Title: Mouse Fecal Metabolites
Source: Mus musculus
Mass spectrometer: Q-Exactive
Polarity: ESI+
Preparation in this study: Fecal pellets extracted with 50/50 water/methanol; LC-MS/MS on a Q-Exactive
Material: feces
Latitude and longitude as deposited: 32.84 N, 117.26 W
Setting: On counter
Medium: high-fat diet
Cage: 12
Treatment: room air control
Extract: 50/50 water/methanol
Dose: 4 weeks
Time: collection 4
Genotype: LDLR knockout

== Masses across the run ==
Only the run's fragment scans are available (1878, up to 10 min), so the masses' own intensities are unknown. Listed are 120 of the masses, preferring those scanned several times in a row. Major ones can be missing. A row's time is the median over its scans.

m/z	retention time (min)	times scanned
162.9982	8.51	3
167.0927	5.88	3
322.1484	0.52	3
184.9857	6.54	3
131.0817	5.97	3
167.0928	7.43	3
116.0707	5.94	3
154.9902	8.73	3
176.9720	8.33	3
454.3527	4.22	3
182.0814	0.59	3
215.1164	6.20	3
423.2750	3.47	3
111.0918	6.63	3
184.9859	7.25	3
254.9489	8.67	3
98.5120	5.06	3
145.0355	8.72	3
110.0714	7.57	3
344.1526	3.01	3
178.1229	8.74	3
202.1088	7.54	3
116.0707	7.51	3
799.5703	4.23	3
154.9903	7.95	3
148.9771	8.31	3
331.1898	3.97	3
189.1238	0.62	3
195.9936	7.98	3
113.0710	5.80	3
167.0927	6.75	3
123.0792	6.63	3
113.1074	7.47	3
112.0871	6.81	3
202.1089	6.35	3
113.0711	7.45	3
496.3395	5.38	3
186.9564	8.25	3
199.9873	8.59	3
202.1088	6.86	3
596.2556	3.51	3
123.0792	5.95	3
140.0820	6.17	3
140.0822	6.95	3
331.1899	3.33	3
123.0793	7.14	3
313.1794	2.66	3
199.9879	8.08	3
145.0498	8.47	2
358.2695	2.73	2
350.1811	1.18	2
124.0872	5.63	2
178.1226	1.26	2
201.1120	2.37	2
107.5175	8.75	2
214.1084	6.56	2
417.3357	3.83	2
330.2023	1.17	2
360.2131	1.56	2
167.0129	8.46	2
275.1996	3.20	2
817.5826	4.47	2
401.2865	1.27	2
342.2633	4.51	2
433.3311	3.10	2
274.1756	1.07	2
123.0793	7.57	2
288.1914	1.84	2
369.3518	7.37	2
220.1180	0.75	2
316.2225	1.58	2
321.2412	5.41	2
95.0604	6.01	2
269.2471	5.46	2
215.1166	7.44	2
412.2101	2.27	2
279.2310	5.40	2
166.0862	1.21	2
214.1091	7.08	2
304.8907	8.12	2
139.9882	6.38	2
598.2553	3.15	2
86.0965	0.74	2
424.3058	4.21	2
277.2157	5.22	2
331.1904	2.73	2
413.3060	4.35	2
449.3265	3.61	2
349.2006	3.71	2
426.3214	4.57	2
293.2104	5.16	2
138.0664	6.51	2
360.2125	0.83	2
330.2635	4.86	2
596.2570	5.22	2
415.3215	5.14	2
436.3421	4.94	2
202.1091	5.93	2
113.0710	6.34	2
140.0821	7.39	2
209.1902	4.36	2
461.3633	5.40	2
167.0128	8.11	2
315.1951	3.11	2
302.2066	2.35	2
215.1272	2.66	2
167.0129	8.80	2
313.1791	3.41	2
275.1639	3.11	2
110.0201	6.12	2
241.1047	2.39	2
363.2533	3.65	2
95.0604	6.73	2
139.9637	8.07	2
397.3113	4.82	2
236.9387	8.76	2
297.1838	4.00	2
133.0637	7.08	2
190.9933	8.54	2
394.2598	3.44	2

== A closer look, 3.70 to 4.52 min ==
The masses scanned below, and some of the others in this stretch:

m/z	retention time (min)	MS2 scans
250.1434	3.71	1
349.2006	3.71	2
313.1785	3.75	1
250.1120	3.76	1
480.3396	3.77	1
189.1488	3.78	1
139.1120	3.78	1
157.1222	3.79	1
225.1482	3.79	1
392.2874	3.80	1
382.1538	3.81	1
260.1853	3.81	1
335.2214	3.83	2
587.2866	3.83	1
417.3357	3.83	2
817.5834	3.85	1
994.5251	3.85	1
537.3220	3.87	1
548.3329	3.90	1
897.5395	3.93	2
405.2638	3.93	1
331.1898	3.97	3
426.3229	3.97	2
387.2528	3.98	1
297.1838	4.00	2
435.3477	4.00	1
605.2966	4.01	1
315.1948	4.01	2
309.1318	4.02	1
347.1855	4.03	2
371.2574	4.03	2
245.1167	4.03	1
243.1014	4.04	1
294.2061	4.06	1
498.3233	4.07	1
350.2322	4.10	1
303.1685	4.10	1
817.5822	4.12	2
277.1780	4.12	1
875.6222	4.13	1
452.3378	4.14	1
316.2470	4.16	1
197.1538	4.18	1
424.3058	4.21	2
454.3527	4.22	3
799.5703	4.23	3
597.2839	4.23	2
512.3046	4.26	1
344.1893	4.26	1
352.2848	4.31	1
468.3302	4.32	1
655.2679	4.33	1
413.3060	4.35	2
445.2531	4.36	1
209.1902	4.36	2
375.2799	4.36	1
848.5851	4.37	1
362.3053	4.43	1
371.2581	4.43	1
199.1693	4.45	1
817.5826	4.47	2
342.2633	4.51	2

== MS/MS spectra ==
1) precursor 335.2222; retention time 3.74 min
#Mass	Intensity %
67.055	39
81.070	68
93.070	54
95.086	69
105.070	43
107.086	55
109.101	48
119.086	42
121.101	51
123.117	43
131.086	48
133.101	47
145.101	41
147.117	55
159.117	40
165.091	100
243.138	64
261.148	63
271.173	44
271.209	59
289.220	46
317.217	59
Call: The ion is C20H31O4+. Estimated probability 1.00.
Peaks:
- 261.148 = C16H21O3+ (loss of C4H10O)
- 165.091 = C10H13O2+
- 159.117 = C12H15+
- 147.117 = C11H15+
- 145.101 = C11H13+
- 133.101 = C10H13+
- 131.086 = C10H11+
- 123.117 = C9H15+
- 119.086 = C9H11+
- 109.101 = C8H13+
- 107.086 = C8H11+
- 105.070 = C8H9+
- 95.086 = C7H11+
- 93.070 = C7H9+
- 81.070 = C6H9+
- 67.055 = C5H7+

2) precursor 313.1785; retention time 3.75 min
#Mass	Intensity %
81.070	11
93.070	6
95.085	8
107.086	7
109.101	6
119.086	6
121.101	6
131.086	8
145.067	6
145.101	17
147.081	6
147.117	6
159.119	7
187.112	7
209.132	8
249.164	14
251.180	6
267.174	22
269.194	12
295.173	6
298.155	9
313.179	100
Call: The ion is C20H25O3+. Estimated probability 1.00.
Peaks:
- 313.179 = C20H25O3+ (precursor)
- 298.155 = C19H22O3+•
- 267.174 = C19H23O+ (loss of CH2O2)
- 251.180 = C19H23+ (loss of CH2O3)
- 249.164 = C19H21+ (loss of CH2O2 + H2O)
- 209.132 = C16H17+
- 187.112 = C13H15O+
- 147.117 = C11H15+
- 147.081 = C10H11O+
- 145.101 = C11H13+
- 131.086 = C10H11+
- 119.086 = C9H11+
- 109.101 = C8H13+
- 107.086 = C8H11+
- 95.085 = C7H11+
- 93.070 = C7H9+
- 81.070 = C6H9+

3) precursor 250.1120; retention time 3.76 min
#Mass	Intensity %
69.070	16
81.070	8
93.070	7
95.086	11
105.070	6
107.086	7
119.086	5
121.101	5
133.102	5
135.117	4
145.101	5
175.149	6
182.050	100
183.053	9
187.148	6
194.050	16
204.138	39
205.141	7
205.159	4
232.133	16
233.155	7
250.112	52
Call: Tentatively N-(3-methylbut-2-enyl)-2-methylsulfanyl-7H-purin-6-amine, CSc1nc(NCC=C(C)C)c2[nH]cnc2n1 (C11H15N5S, [M+H]+). Estimated probability 0.64.
Peaks:
- 250.112 = C11H16N5S+ (precursor)
- 204.138 = C11H16N4+•
- 194.050 = C7H8N5S+ (loss of C4H8)
- 182.050 = C6H8N5S+ (loss of C5H8)
- 107.086 = C8H11+
- 105.070 = C8H9+
- 95.086 = C7H11+
- 93.070 = C7H9+
- 81.070 = C6H9+
- 69.070 = C5H9+
Chance of each structure for C11H15N5S [M+H]+:
- N-(3-methylbut-2-enyl)-2-methylsulfanyl-7H-purin-6-amine, CSc1nc(NCC=C(C)C)c2[nH]cnc2n1 0.64
- something else 0.36

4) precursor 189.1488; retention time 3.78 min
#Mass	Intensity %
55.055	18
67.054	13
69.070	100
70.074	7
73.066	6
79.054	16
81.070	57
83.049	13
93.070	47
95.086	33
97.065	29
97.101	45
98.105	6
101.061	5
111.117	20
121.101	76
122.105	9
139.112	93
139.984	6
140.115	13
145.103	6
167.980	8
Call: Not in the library, but it fragments like 10-Methoxy-10-oxodecanoic acid (COC(=O)CCCCCCCCC(=O)O) offset by -27.9949 = -CO. So [M+H]+ of C10H20O3. The scaffold is a hypothesis.
Peaks:
- 139.112 = C9H15O+
- 111.117 = C8H15+ (loss of C2H6O3)
- 97.101 = C7H13+ (loss of C3H8O3)
- 97.065 = C6H9O+
- 95.086 = C7H11+
- 93.070 = C7H9+
- 83.049 = C5H7O+
- 81.070 = C6H9+
- 79.054 = C6H7+
- 73.066 = C4H9O+
- 69.070 = C5H9+
- 67.054 = C5H7+
- 55.055 = C4H7+

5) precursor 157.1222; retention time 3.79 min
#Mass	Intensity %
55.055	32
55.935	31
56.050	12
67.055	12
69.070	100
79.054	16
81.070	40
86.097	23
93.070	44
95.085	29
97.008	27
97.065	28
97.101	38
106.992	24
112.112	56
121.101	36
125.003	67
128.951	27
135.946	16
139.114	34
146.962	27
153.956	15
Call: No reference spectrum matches. No formula scored well. Mass differences fit C2H4O2 to 97.101. By mass alone: 112.112 C7H14N+, 97.101 C7H13+, 95.085 C7H11+, 86.097 C5H12N+, 81.070 C6H9+, 69.070 C5H9+, 67.055 C5H7+, 55.055 C4H7+. Often a marker: 86.097 (leucine or isoleucine immonium); isomers are possible.

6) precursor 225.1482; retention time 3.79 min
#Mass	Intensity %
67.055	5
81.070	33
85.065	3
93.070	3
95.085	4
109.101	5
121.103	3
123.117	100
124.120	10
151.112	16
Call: The ion is C13H21O3+. Estimated probability 0.99.
Peaks:
- 151.112 = C10H15O+ (loss of C3H6O2)
- 123.117 = C9H15+
- 109.101 = C8H13+
- 95.085 = C7H11+
- 81.070 = C6H9+
- 67.055 = C5H7+

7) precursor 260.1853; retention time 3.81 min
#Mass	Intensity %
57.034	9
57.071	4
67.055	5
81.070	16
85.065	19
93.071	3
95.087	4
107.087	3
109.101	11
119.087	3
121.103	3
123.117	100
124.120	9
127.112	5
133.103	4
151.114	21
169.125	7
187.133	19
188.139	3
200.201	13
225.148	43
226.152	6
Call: Ion C13H26NO4+, likely [M+NH4]+ of C13H22O4; structure open. Estimated probability 0.96.
Peaks:
- 225.148 = C13H21O3+ (loss of H2O + NH3)
- 187.133 = C10H19O3+ (loss of C3H7NO)
- 127.112 = C8H15O+
- 123.117 = C9H15+
- 109.101 = C8H13+
- 95.087 = C7H11+
- 85.065 = C5H9O+
- 81.070 = C6H9+
- 67.055 = C5H7+
- 57.034 = C3H5O+

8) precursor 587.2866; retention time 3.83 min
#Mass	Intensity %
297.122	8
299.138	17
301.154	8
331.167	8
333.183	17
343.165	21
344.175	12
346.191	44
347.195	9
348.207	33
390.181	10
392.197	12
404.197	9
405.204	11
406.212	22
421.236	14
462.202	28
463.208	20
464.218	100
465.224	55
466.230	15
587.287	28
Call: Ion C33H39N4O6+, likely [M+H]+ of C33H38N4O6; structure open. Estimated probability 0.98. Class: Tetrapyrroles and derivatives.
Peaks:
- 587.287 = C33H39N4O6+ (precursor)
- 465.224 = C28H33O6+
- 464.218 = C26H30N3O5+
- 463.208 = C28H31O6+
- 462.202 = C26H28N3O5+
- 406.212 = C24H28N3O3+
- 404.197 = C24H26N3O3+
- 392.197 = C23H26N3O3+
- 390.181 = C23H24N3O3+
- 348.207 = C22H26N3O+
- 346.191 = C22H24N3O+
- 344.175 = C22H22N3O+
- 343.165 = C19H23N2O4+
- 301.154 = C17H21N2O3+
- 299.138 = C17H19N2O3+
- 297.122 = C17H17N2O3+
Chance of each structure for C33H38N4O6 [M+H]+:
- C=CC1=C(C)C(Cc2[nH]c(C=c3[nH]c(=CC4=NC(=O)C(C)C4=CC)c(C)c3CCC(=O)O)c(CCC(=O)O)c2C)NC1=O 0.22
- something else 0.78

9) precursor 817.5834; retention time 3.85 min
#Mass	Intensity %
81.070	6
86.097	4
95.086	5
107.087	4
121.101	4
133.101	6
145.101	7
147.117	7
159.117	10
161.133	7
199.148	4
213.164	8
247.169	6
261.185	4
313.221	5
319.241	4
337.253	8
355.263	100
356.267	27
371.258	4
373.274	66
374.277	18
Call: The ion is C48H81O10+. Estimated probability 1.00. Class: Steroids and steroid derivatives.
Peaks:
- 373.274 = C24H37O3+
- 355.263 = C24H35O2+
- 337.253 = C24H33O+
- 247.169 = C16H23O2+
- 213.164 = C16H21+
- 199.148 = C15H19+
- 161.133 = C12H17+
- 159.117 = C12H15+
- 147.117 = C11H15+
- 145.101 = C11H13+
- 133.101 = C10H13+
- 107.087 = C8H11+
- 95.086 = C7H11+
- 81.070 = C6H9+

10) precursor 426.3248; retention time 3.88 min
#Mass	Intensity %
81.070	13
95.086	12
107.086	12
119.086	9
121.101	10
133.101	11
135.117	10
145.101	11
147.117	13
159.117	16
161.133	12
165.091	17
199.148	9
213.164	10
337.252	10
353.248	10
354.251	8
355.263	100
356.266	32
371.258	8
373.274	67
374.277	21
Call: cholic acid, CC(CCC(=O)O)C1CCC2C3C(O)CC4CC(O)CCC4(C)C3CC(O)C12C or a close isomer (C24H40O5, [M+NH4]+). Estimated probability 0.97. Class: Steroids and steroid derivatives.
Peaks:
- 373.274 = C24H37O3+ (loss of 2 H2O + NH3)
- 355.263 = C24H35O2+
- 337.252 = C24H33O+
- 213.164 = C16H21+
- 199.148 = C15H19+
- 165.091 = C10H13O2+
- 161.133 = C12H17+
- 159.117 = C12H15+
- 147.117 = C11H15+
- 145.101 = C11H13+
- 135.117 = C10H15+
- 133.101 = C10H13+
- 119.086 = C9H11+
- 107.086 = C8H11+
- 95.086 = C7H11+
- 81.070 = C6H9+
Chance of each structure for C24H40O5 [M+NH4]+:
- cholic acid, CC(CCC(=O)O)C1CCC2C3C(O)CC4CC(O)CCC4(C)C3CC(O)C12C 0.44
- Muricholic acid, CC(CCC(=O)O)C1CCC2C3C(O)C(O)C4CC(O)CCC4(C)C3CCC12C 0.10
- CC(CCC(=O)O)C1C(O)CC2C3C(O)CC4CCCCC4(C)C3CC(O)C21C 0.07
- CC(CCC(=O)O)C1CC(O)C2C3CCC4CC(O)CCC4(C)C3C(O)CC12C 0.05
- 1,3,12-Trihydroxycholan-24-oic acid, CC(CCC(=O)O)C1CCC2C3CCC4CC(O)CC(O)C4(C)C3CC(O)C12C 0.04
- something else 0.30

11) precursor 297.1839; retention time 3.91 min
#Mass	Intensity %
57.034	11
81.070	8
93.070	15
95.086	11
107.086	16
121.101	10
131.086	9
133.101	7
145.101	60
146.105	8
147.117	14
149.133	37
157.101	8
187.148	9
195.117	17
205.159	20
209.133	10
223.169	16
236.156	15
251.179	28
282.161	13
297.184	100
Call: The ion is C20H25O2+. Estimated probability 1.00.
Peaks:
- 297.184 = C20H25O2+ (precursor)
- 282.161 = C19H22O2+•
- 251.179 = C19H23+ (loss of CH2O2)
- 236.156 = C18H20+•
- 209.133 = C16H17+ (loss of C4H8O2)
- 205.159 = C14H21O+ (loss of C6H4O)
- 195.117 = C15H15+
- 187.148 = C14H19+
- 157.101 = C12H13+
- 149.133 = C11H17+
- 147.117 = C11H15+
- 145.101 = C11H13+
- 133.101 = C10H13+
- 131.086 = C10H11+
- 107.086 = C8H11+
- 95.086 = C7H11+
- 93.070 = C7H9+
- 81.070 = C6H9+
- 57.034 = C3H5O+

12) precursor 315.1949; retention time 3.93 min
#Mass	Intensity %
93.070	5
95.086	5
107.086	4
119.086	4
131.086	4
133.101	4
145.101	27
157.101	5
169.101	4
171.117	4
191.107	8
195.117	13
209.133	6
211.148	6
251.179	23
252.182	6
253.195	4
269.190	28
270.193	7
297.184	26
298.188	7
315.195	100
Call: The ion is C20H27O3+. Estimated probability 1.00.
Peaks:
- 315.195 = C20H27O3+ (precursor)
- 297.184 = C20H25O2+ (loss of H2O)
- 269.190 = C19H25O+ (loss of CH2O2)
- 253.195 = C19H25+ (loss of CH2O3)
- 251.179 = C19H23+ (loss of CH2O2 + H2O)
- 211.148 = C16H19+
- 209.133 = C16H17+
- 195.117 = C15H15+
- 191.107 = C12H15O2+
- 171.117 = C13H15+
- 169.101 = C13H13+
- 157.101 = C12H13+
- 145.101 = C11H13+
- 133.101 = C10H13+
- 131.086 = C10H11+
- 119.086 = C9H11+
- 107.086 = C8H11+
- 95.086 = C7H11+
- 93.070 = C7H9+

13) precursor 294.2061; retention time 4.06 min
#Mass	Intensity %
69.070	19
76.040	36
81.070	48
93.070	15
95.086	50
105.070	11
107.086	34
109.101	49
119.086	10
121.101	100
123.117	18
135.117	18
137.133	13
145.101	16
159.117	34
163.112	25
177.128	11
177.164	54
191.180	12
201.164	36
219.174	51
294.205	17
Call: The ion is C17H28NO3+. Estimated probability 0.99.
Peaks:
- 294.205 = C17H28NO3+ (precursor)
- 219.174 = C15H23O+ (loss of C2H5NO2)
- 201.164 = C15H21+ (loss of C2H7NO3)
- 191.180 = C14H23+
- 177.164 = C13H21+
- 177.128 = C12H17O+
- 163.112 = C11H15O+
- 159.117 = C12H15+
- 145.101 = C11H13+
- 137.133 = C10H17+
- 135.117 = C10H15+
- 123.117 = C9H15+
- 119.086 = C9H11+
- 109.101 = C8H13+
- 107.086 = C8H11+
- 105.070 = C8H9+
- 95.086 = C7H11+
- 93.070 = C7H9+
- 81.070 = C6H9+
- 76.040 = C2H6NO2+
- 69.070 = C5H9+

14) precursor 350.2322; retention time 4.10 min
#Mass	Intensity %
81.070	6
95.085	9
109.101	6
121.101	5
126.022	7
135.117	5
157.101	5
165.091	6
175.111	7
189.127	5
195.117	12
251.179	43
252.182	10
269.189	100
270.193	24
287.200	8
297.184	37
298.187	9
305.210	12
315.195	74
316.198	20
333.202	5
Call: [M+NH4]+ of C20H28O4; a weak lead is CC(C)(O)c1ccc2c(c1)C(O)CC1C(C)(C(=O)O)CCCC21C or something close to it. Estimated probability 0.64.
Peaks:
- 315.195 = C20H27O3+ (loss of H2O + NH3)
- 305.210 = C19H29O3+ (loss of CH3NO)
- 297.184 = C20H25O2+ (loss of 2 H2O + NH3)
- 287.200 = C19H27O2+ (loss of CH5NO2)
- 269.189 = C19H25O+
- 251.179 = C19H23+
- 189.127 = C13H17O+
- 175.111 = C12H15O+
- 165.091 = C10H13O2+
- 157.101 = C12H13+
- 135.117 = C10H15+
- 109.101 = C8H13+
- 95.085 = C7H11+
- 81.070 = C6H9+
Chance of each structure for C20H28O4 [M+NH4]+:
- CC(C)(O)c1ccc2c(c1)C(O)CC1C(C)(C(=O)O)CCCC21C 0.28
- CC(CO)c1ccc2c(c1)C(O)CC1C(C)(C(=O)O)CCCC21C 0.12
- 1beta,7beta-Dihydroxydehydroabietic acid, CC(C)c1ccc2c(c1)C(O)CC1C(C)(C(=O)O)CCC(O)C21C 0.05
- CC(C)(O)c1ccc2c(c1)CCC1C(C)(C(=O)O)CCC(O)C21C 0.03
- CC(O)(CO)c1ccc2c(c1)CCC1C(C)(C(=O)O)CCCC21C 0.03
- something else 0.49

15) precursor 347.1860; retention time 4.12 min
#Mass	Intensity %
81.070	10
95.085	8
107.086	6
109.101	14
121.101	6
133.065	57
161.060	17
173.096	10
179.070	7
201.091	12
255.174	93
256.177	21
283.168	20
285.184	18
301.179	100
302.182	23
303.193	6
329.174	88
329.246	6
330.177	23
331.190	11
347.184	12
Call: Ion C20H27O5+, likely [M+H]+ of C20H26O5; structure open. Estimated probability 0.96.
Peaks:
- 347.184 = C20H27O5+ (precursor)
- 329.174 = C20H25O4+ (loss of H2O)
- 303.193 = C19H27O3+ (loss of CO2)
- 301.179 = C19H25O3+ (loss of CH2O2)
- 285.184 = C19H25O2+ (loss of CH2O3)
- 283.168 = C19H23O2+ (loss of CH2O2 + H2O)
- 255.174 = C18H23O+ (loss of C2H4O4)
- 201.091 = C13H13O2+
- 179.070 = C10H11O3+
- 173.096 = C12H13O+
- 161.060 = C10H9O2+
- 133.065 = C9H9O+
- 109.101 = C8H13+
- 107.086 = C8H11+
- 95.085 = C7H11+
- 81.070 = C6H9+

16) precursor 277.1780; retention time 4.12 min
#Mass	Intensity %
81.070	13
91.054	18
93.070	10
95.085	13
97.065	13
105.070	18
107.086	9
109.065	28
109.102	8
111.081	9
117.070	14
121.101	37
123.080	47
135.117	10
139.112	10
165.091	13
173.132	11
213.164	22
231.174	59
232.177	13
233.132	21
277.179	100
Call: Tentatively 13-Keto-8(14)-Podocarpen-18-oic acid, CC1(C(=O)O)CCCC2(C)C3CCC(=O)C=C3CCC12 (C17H24O3, [M+H]+). Estimated probability 0.61.
Peaks:
- 277.179 = C17H25O3+ (precursor)
- 231.174 = C16H23O+ (loss of CH2O2)
- 213.164 = C16H21+ (loss of CH2O2 + H2O)
- 173.132 = C13H17+
- 165.091 = C10H13O2+
- 139.112 = C9H15O+
- 135.117 = C10H15+
- 123.080 = C8H11O+
- 117.070 = C9H9+
- 111.081 = C7H11O+
- 109.065 = C7H9O+
- 107.086 = C8H11+
- 105.070 = C8H9+
- 97.065 = C6H9O+
- 95.085 = C7H11+
- 93.070 = C7H9+
- 91.054 = C7H7+
- 81.070 = C6H9+
Chance of each structure for C17H24O3 [M+H]+:
- 13-Keto-8(14)-Podocarpen-18-oic acid, CC1(C(=O)O)CCCC2(C)C3CCC(=O)C=C3CCC12 0.61
- something else 0.39

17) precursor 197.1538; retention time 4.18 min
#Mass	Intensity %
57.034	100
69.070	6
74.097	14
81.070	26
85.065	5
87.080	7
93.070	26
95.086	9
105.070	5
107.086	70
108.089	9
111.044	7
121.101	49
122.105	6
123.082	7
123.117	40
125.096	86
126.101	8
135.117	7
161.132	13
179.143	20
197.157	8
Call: The ion is C12H21O2+. Estimated probability 0.99.
Peaks:
- 179.143 = C12H19O+ (loss of H2O)
- 161.132 = C12H17+ (loss of 2 H2O)
- 135.117 = C10H15+ (loss of C2H6O2)
- 125.096 = C8H13O+ (loss of C4H8O)
- 123.117 = C9H15+ (loss of C3H6O2)
- 111.044 = C6H7O2+ (loss of C6H14)
- 107.086 = C8H11+ (loss of C4H10O2)
- 105.070 = C8H9+
- 95.086 = C7H11+
- 93.070 = C7H9+
- 87.080 = C5H11O+
- 85.065 = C5H9O+
- 81.070 = C6H9+
- 69.070 = C5H9+
- 57.034 = C3H5O+

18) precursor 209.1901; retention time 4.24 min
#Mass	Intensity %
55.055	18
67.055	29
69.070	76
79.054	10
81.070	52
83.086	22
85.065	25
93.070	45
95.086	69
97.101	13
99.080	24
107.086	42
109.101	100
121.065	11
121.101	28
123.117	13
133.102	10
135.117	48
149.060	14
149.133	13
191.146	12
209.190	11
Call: The ion is C14H25O+. Estimated probability 1.00.
Peaks:
- 209.190 = C14H25O+ (precursor)
- 149.133 = C11H17+ (loss of C3H8O)
- 135.117 = C10H15+ (loss of C4H10O)
- 123.117 = C9H15+ (loss of C5H10O)
- 109.101 = C8H13+
- 107.086 = C8H11+
- 99.080 = C6H11O+
- 97.101 = C7H13+
- 95.086 = C7H11+
- 93.070 = C7H9+
- 85.065 = C5H9O+
- 83.086 = C6H11+
- 81.070 = C6H9+
- 79.054 = C6H7+
- 69.070 = C5H9+
- 67.055 = C5H7+
- 55.055 = C4H7+

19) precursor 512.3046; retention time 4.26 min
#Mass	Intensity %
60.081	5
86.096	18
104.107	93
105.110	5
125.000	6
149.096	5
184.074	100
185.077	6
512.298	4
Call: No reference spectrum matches. No formula scored well. By mass alone: 104.107 C5H14NO+, 86.096 C5H12N+. Often a marker: 104.107 (choline); isomers are possible.

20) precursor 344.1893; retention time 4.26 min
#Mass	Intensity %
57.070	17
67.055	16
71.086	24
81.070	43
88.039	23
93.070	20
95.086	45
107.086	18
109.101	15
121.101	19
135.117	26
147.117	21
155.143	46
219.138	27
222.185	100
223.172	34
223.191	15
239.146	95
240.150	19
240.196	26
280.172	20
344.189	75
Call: Ion C17H30NO4S+, likely [M+H]+ of C17H29NO4S; structure open. Estimated probability 0.76.
Peaks:
- 344.189 = C17H30NO4S+ (precursor)
- 280.172 = C16H26NOS+ (loss of CH2O2 + H2O)
- 240.196 = C14H26NO2+
- 239.146 = C14H23OS+
- 222.185 = C14H24NO+
- 219.138 = C14H19O2+
- 155.143 = C10H19O+
- 147.117 = C11H15+
- 135.117 = C10H15+
- 109.101 = C8H13+
- 107.086 = C8H11+
- 95.086 = C7H11+
- 93.070 = C7H9+
- 88.039 = C3H6NO2+
- 81.070 = C6H9+
- 71.086 = C5H11+
- 67.055 = C5H7+
- 57.070 = C4H9+

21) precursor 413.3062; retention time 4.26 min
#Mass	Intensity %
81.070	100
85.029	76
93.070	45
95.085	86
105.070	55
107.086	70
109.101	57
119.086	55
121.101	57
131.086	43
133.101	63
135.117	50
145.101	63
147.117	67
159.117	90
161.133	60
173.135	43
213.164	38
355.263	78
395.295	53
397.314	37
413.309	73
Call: The ion is C27H41O3+. Estimated probability 1.00.
Peaks:
- 413.309 = C27H41O3+ (precursor)
- 395.295 = C27H39O2+ (loss of H2O)
- 355.263 = C24H35O2+ (loss of C3H6O)
- 213.164 = C16H21+
- 161.133 = C12H17+
- 159.117 = C12H15+
- 147.117 = C11H15+
- 145.101 = C11H13+
- 135.117 = C10H15+
- 133.101 = C10H13+
- 131.086 = C10H11+
- 119.086 = C9H11+
- 109.101 = C8H13+
- 107.086 = C8H11+
- 105.070 = C8H9+
- 95.085 = C7H11+
- 93.070 = C7H9+
- 85.029 = C4H5O2+
- 81.070 = C6H9+

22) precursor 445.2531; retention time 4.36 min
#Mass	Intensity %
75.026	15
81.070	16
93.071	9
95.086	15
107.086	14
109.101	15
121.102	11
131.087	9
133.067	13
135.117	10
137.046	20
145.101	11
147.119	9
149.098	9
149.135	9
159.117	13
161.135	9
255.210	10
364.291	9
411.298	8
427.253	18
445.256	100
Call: Best ion formula, uncertain: C24H38NaO6+. Another ion of the same compound would help confirm this.

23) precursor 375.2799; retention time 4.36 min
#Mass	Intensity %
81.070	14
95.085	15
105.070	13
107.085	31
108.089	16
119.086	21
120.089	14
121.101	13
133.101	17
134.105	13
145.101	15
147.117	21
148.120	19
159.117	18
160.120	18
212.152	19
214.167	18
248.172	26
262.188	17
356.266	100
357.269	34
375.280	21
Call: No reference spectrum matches. No formula scored well. By mass alone: 159.117 C12H15+, 147.117 C11H15+, 145.101 C11H13+, 133.101 C10H13+, 119.086 C9H11+, 107.085 C8H11+, 105.070 C8H9+, 95.085 C7H11+, 81.070 C6H9+.

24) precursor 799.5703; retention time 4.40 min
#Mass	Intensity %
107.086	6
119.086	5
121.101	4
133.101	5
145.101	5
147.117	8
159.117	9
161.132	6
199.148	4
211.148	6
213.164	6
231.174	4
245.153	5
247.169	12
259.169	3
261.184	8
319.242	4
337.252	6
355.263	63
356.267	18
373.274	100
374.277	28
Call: The ion is C48H79O9+. Another ion of the same compound would help confirm this. Estimated probability 0.91.
Peaks:
- 373.274 = C24H37O3+
- 355.263 = C24H35O2+
- 337.252 = C24H33O+
- 261.184 = C17H25O2+
- 247.169 = C16H23O2+
- 245.153 = C16H21O2+
- 231.174 = C16H23O+
- 213.164 = C16H21+
- 211.148 = C16H19+
- 199.148 = C15H19+
- 161.132 = C12H17+
- 159.117 = C12H15+
- 147.117 = C11H15+
- 145.101 = C11H13+
- 133.101 = C10H13+
- 119.086 = C9H11+
- 107.086 = C8H11+

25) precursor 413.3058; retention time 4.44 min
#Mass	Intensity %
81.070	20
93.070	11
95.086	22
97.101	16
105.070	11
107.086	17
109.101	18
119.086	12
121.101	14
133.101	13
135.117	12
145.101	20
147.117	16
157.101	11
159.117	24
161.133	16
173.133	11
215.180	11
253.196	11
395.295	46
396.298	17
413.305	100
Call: The ion is C27H41O3+. Estimated probability 1.00. Class: Steroids and steroid derivatives.
Peaks:
- 413.305 = C27H41O3+ (precursor)
- 395.295 = C27H39O2+ (loss of H2O)
- 253.196 = C19H25+
- 215.180 = C16H23+
- 173.133 = C13H17+
- 161.133 = C12H17+
- 159.117 = C12H15+
- 157.101 = C12H13+
- 147.117 = C11H15+
- 145.101 = C11H13+
- 135.117 = C10H15+
- 133.101 = C10H13+
- 119.086 = C9H11+
- 109.101 = C8H13+
- 107.086 = C8H11+
- 105.070 = C8H9+
- 97.101 = C7H13+
- 95.086 = C7H11+
- 93.070 = C7H9+
- 81.070 = C6H9+

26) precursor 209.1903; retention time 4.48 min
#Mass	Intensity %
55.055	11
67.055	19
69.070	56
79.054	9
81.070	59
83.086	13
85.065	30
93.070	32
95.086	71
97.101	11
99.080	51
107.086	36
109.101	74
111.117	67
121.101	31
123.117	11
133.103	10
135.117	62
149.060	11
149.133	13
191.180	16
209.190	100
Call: The ion is C14H25O+. Estimated probability 1.00.
Peaks:
- 209.190 = C14H25O+ (precursor)
- 191.180 = C14H23+ (loss of H2O)
- 149.133 = C11H17+ (loss of C3H8O)
- 135.117 = C10H15+ (loss of C4H10O)
- 123.117 = C9H15+ (loss of C5H10O)
- 111.117 = C8H15+ (loss of C6H10O)
- 109.101 = C8H13+
- 107.086 = C8H11+
- 99.080 = C6H11O+
- 97.101 = C7H13+
- 95.086 = C7H11+
- 93.070 = C7H9+
- 85.065 = C5H9O+
- 83.086 = C6H11+
- 81.070 = C6H9+
- 79.054 = C6H7+
- 69.070 = C5H9+
- 67.055 = C5H7+
- 55.055 = C4H7+

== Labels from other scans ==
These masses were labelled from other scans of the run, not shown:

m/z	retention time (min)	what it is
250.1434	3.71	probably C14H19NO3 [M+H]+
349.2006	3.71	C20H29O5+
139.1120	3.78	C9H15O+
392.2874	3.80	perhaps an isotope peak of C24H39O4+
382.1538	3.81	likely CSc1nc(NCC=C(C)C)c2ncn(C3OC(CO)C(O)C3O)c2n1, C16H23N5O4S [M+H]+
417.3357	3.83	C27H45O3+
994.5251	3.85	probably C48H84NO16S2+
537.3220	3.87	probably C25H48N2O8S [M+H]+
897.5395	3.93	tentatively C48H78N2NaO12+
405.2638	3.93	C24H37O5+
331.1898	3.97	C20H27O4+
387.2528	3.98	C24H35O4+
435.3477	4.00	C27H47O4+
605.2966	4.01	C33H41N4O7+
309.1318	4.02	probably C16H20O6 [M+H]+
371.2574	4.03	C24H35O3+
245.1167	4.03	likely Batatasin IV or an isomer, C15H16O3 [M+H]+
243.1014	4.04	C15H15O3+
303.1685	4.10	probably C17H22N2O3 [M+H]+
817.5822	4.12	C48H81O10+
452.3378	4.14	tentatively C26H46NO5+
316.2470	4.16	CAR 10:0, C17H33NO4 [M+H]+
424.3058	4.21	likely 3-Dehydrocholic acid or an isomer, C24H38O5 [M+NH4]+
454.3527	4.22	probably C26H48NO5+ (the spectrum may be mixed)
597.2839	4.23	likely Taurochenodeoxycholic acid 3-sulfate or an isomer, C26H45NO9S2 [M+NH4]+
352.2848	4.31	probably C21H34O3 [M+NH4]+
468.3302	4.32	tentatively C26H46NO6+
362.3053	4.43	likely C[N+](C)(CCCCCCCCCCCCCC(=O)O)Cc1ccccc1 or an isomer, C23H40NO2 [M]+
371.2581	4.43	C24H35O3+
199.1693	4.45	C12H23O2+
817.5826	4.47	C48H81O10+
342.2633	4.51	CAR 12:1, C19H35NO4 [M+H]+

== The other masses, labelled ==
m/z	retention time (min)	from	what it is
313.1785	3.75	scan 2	C20H25O3+
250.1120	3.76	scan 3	tentatively N-(3-methylbut-2-enyl)-2-methylsulfanyl-7H-purin-6-amine, C11H15N5S [M+H]+
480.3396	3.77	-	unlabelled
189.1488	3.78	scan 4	probably C10H20O3 [M+H]+
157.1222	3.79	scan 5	unlabelled
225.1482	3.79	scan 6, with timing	probably [M+H-H2O]+ of the molecule that gives 260.1853 (C13H22O4)
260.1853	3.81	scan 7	probably C13H22O4 [M+NH4]+
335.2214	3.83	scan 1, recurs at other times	C20H31O4+ (perhaps background, or a peak's tail)
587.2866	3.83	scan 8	probably C33H38N4O6 [M+H]+
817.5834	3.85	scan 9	C48H81O10+
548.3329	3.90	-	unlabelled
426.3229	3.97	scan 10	cholic acid or an isomer, C24H40O5 [M+NH4]+
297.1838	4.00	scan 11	C20H25O2+
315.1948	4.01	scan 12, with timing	probably [M+H-H2O]+ of the molecule that gives 350.2322 (C20H28O4)
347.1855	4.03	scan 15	probably C20H26O5 [M+H]+
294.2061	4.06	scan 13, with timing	probably [M+NH4]+ of the molecule that gives 277.1780 (tentatively 13-Keto-8(14)-Podocarpen-18-oic acid)
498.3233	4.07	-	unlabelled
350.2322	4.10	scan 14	tentatively CC(C)(O)c1ccc2c(c1)C(O)CC1C(C)(C(=O)O)CCCC21C or an isomer, C20H28O4 [M+NH4]+
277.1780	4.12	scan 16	tentatively 13-Keto-8(14)-Podocarpen-18-oic acid, C17H24O3 [M+H]+
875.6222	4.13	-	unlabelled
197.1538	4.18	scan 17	C12H21O2+
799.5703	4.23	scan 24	probably C48H79O9+
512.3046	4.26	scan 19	unlabelled
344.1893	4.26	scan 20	probably C17H29NO4S [M+H]+
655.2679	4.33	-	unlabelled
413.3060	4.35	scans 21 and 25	C27H41O3+
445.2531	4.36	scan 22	tentatively C24H38NaO6+
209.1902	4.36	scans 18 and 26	C14H25O+
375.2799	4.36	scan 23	unlabelled
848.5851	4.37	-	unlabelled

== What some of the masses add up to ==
- At 3.81 min, 2 masses probably come from one molecule, C13H22O4: 260.1853 [M+NH4]+ and 225.1482 [M+H-H2O]+.
- At 4.10 min, 2 masses probably come from one molecule, tentatively CC(C)(O)c1ccc2c(c1)C(O)CC1C(C)(C(=O)O)CCCC21C or an isomer (C20H28O4): 350.2322 [M+NH4]+ and 315.1948 [M+H-H2O]+.
- At 4.12 min, 2 masses probably come from one molecule, tentatively 13-Keto-8(14)-Podocarpen-18-oic acid (C17H24O3): 277.1780 [M+H]+ and 294.2061 [M+NH4]+.